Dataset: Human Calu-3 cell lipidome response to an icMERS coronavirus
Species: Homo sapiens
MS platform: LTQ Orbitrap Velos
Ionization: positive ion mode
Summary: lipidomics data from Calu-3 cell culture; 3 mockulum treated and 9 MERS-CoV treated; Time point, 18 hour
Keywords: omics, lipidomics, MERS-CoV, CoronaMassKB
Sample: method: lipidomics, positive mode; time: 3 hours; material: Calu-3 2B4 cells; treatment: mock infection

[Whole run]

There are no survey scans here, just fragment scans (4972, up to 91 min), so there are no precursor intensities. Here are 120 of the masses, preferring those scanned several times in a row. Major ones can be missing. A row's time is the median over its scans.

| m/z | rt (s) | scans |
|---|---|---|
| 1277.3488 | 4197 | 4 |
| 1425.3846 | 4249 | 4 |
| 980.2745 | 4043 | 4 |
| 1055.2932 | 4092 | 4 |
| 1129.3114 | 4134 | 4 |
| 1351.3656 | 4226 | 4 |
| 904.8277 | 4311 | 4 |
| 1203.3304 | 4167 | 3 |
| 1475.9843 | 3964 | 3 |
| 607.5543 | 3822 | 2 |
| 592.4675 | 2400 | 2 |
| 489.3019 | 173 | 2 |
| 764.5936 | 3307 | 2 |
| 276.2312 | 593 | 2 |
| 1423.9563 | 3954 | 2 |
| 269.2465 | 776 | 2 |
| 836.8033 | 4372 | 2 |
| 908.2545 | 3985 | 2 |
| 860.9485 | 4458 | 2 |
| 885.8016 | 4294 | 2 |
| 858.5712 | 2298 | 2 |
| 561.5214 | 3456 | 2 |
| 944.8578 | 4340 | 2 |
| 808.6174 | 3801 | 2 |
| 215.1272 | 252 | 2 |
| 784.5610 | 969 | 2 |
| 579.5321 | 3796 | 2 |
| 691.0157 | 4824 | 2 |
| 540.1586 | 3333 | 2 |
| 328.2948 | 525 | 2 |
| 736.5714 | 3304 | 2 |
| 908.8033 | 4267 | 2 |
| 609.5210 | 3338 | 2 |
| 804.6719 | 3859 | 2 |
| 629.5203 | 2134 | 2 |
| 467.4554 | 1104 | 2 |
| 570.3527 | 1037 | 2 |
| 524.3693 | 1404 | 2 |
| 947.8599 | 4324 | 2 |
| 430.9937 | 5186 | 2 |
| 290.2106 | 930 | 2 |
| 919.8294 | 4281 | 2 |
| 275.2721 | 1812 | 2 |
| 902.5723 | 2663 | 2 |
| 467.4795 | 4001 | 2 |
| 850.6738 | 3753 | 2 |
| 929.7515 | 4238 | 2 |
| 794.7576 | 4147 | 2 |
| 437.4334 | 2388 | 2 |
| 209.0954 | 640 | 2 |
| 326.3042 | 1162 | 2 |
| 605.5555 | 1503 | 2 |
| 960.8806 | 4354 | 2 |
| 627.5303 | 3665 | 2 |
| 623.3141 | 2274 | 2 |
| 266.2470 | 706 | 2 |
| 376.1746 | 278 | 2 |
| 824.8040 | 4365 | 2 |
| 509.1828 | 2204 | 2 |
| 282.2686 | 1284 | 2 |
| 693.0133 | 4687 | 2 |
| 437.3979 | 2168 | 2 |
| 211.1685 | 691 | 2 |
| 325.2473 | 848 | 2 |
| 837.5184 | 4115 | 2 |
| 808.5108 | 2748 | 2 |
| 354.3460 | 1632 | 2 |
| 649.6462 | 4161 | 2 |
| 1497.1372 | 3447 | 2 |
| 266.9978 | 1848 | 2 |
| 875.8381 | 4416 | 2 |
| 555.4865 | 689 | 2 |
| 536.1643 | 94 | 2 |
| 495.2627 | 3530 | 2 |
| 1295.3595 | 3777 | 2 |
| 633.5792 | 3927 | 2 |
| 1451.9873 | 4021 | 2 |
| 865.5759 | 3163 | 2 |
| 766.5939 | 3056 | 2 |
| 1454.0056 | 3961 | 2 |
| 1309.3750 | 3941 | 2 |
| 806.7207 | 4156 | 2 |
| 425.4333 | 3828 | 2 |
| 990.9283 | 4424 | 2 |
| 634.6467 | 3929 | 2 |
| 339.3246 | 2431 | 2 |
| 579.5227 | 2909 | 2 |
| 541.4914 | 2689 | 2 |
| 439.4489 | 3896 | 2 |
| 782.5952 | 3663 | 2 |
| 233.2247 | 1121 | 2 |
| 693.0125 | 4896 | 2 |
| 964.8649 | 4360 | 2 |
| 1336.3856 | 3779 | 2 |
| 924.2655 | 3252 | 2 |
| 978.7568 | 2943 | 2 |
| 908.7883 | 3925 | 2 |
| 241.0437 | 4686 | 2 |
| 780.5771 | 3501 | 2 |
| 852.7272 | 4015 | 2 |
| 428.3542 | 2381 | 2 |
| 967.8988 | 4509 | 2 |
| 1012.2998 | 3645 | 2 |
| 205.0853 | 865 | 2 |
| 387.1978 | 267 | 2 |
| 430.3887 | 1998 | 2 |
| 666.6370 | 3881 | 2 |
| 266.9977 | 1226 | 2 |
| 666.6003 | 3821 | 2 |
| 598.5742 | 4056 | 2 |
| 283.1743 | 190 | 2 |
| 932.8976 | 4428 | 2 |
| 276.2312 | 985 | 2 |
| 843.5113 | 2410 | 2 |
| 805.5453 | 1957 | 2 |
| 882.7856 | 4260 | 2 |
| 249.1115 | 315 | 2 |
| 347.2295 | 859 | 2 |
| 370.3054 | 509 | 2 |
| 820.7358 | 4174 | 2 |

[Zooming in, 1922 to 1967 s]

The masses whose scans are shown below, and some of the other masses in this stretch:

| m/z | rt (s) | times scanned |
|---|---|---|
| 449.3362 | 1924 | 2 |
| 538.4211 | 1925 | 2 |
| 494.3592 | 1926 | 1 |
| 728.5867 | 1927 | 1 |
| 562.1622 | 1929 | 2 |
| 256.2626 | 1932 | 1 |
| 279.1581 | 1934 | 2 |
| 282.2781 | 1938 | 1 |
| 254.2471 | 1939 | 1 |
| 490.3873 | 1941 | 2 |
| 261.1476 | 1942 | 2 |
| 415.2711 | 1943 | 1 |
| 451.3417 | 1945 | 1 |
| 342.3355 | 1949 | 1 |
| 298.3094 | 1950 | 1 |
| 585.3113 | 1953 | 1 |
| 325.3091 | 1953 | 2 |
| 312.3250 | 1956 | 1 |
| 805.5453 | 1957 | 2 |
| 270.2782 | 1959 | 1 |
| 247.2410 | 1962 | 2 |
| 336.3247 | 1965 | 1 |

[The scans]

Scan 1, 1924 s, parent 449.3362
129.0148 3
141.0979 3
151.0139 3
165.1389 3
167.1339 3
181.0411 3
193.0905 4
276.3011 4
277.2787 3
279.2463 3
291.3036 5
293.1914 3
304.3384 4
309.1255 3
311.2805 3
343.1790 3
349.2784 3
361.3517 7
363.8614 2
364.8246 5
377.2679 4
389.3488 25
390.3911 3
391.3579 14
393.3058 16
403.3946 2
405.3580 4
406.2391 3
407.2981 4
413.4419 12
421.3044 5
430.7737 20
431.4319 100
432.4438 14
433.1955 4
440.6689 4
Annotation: Tentative composition C26H45N2O4+. This scan alone may not settle the call. Some main peaks are unassigned, so the spectrum may be mixed.

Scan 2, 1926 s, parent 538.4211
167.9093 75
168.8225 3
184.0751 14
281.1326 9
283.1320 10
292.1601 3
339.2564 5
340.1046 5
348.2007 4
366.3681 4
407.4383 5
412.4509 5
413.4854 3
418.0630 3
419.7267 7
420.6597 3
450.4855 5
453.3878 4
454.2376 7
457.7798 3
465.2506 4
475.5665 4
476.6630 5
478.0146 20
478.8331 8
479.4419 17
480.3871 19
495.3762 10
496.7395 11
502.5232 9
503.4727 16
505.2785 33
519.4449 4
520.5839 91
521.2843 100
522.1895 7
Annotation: Composition C28H61NO6P+; not identified further. This scan alone may not settle the call.

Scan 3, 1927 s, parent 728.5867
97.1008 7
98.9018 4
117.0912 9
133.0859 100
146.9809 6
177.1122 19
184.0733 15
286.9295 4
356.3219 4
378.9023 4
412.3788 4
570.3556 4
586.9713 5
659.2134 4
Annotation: Tentatively CCCCCCCCCCCCCCCCCCOCCOCCOCCOCCOCCOCCOCCOCCOCCOCCO or a related isomer (C38H78O11, [M+NH4]+).

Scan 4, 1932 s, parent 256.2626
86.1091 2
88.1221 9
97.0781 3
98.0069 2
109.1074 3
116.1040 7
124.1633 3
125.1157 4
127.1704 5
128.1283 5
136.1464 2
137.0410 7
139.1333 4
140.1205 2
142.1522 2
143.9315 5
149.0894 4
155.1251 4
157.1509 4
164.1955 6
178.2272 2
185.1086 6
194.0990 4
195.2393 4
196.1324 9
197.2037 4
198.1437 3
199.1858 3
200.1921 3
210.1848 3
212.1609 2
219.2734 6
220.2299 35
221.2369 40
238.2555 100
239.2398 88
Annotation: Tentative composition C16H34NO+.

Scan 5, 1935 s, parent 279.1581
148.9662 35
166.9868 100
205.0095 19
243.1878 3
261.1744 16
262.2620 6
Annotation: Composition C16H23O4+; not identified further. This scan alone may not settle the call. Some main peaks are unassigned, so the spectrum may be mixed.

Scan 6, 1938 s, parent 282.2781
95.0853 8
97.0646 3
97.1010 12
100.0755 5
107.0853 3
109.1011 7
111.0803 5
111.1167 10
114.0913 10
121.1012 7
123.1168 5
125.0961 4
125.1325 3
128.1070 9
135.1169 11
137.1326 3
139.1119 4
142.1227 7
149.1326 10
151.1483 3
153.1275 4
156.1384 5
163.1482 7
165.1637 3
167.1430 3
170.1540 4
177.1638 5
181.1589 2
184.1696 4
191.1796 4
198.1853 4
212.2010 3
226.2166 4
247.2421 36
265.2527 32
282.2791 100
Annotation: Precursor loses NH3 to 265.2527, H2O + NH3 to 247.2421. A weak lead: FA 18:1 amide, C18H35NO, [M+H]+.

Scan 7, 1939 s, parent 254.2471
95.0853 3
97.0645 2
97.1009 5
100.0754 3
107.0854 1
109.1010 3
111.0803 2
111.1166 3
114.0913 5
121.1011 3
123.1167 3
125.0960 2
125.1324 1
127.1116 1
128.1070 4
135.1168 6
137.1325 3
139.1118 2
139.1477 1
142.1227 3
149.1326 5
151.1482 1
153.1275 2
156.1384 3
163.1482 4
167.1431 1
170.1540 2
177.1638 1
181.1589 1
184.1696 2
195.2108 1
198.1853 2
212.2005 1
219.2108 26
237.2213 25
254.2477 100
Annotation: Precursor loses NH3 to 237.2213, H2O + NH3 to 219.2108. A weak lead: FA 16:1 amide, C16H31NO, [M+H]+.

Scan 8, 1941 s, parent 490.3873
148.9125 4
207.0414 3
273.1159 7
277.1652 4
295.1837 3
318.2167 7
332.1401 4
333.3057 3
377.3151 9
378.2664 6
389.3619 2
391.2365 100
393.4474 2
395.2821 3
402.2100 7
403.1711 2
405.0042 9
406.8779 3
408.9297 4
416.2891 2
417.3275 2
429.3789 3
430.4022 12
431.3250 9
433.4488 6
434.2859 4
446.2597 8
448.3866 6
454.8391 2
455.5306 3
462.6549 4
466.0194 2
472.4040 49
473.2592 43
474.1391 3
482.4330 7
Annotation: Tentative composition C30H52NO4+. This scan alone may not settle the call. Some main peaks are unassigned, so the spectrum may be mixed.

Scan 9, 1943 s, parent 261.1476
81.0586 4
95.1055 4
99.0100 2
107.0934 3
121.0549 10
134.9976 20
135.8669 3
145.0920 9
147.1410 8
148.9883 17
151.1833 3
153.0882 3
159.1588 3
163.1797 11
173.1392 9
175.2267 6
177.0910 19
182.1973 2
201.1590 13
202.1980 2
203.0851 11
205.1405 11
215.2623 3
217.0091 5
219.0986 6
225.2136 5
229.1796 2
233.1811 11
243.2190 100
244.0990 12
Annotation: Tentative composition C16H21O3+. This scan alone may not settle the call. Some main peaks are unassigned, so the spectrum may be mixed.

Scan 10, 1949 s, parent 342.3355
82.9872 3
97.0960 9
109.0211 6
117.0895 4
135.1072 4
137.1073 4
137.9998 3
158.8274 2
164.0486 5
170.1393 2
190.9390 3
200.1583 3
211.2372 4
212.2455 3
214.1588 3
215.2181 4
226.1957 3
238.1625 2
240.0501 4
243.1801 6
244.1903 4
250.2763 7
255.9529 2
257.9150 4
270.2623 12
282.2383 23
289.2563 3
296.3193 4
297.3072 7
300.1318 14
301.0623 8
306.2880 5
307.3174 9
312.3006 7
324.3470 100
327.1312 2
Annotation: Tentative composition C21H44NO2+. Some main peaks are unassigned, so the spectrum may be mixed.

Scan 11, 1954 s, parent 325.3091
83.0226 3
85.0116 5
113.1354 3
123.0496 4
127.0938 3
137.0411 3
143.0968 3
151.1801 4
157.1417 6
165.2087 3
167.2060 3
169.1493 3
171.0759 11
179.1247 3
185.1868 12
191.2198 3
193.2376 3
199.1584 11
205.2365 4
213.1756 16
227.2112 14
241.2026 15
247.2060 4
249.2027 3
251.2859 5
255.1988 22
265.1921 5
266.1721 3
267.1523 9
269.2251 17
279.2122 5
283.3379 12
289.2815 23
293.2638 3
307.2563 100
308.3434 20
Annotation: Tentative composition C21H41O2+. This scan alone may not settle the call. Some main peaks are unassigned, so the spectrum may be mixed.

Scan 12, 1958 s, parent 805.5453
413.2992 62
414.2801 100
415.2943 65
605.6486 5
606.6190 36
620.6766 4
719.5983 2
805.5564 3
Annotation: A weak lead: PE 40:8, C45H74NO8P, [M+NH4]+.

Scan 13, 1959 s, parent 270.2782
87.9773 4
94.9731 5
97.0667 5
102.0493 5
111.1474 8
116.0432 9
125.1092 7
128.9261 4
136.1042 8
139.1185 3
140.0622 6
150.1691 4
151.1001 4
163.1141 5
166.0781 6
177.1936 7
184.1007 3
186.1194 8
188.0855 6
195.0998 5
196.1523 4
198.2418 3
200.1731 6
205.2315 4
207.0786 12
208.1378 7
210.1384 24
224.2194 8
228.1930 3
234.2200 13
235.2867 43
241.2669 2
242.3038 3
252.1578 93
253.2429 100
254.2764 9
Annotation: Tentative composition C17H36NO+. This scan alone may not settle the call. Some main peaks are unassigned, so the spectrum may be mixed.

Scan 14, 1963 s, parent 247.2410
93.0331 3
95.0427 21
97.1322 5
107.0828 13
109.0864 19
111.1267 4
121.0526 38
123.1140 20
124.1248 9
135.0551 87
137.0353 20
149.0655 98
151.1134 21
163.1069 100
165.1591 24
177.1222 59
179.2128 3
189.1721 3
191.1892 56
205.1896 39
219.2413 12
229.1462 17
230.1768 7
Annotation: Composition C18H31+; not identified further. This scan alone may not settle the call. Some main peaks are unassigned, so the spectrum may be mixed.

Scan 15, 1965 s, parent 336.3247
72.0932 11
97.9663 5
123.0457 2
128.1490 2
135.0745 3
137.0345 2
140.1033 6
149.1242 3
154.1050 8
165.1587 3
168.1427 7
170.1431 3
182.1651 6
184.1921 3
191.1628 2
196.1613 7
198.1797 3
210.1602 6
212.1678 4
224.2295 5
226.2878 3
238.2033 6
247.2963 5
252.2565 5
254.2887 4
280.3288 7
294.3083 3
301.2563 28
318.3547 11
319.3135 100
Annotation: Tentative composition C22H42NO+. This scan alone may not settle the call.

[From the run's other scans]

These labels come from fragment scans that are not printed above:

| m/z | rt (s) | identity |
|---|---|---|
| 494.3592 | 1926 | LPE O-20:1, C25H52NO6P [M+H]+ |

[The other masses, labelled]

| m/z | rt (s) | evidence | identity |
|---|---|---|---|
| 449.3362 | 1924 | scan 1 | tentatively C26H45N2O4+ (the spectrum may be mixed) |
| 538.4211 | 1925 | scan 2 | probably C28H61NO6P+ |
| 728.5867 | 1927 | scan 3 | tentatively CCCCCCCCCCCCCCCCCCOCCOCCOCCOCCOCCOCCOCCOCCOCCOCCO or an isomer, C38H78O11 [M+NH4]+, usually a lab contaminant |
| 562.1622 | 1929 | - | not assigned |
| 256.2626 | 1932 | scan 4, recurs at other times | tentatively C16H34NO+ (perhaps background, or a peak's tail) |
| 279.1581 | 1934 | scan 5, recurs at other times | probably C16H23O4+ (the spectrum may be mixed) (perhaps background, or a peak's tail) |
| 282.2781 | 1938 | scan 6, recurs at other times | tentatively FA 18:1 amide, C18H35NO [M+H]+, usually a lab contaminant (perhaps background, or a peak's tail) |
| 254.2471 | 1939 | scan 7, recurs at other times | tentatively FA 16:1 amide, C16H31NO [M+H]+ (perhaps background, or a peak's tail) |
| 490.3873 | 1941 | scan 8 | tentatively C30H52NO4+ (the spectrum may be mixed) |
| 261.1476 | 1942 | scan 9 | tentatively C16H21O3+ (the spectrum may be mixed) |
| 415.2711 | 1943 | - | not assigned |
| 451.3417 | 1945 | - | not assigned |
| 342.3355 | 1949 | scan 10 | tentatively C21H44NO2+ (the spectrum may be mixed) |
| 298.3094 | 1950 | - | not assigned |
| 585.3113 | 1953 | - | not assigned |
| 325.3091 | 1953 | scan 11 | tentatively C21H41O2+ (the spectrum may be mixed) |
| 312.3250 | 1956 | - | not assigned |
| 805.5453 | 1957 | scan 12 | tentatively PE 40:8, C45H74NO8P [M+NH4]+ |
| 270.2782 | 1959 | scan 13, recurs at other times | tentatively C17H36NO+ (the spectrum may be mixed) (perhaps background, or a peak's tail) |
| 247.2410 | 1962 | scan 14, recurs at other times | probably C18H31+ (the spectrum may be mixed) (perhaps background, or a peak's tail) |
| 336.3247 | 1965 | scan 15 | tentatively C22H42NO+ |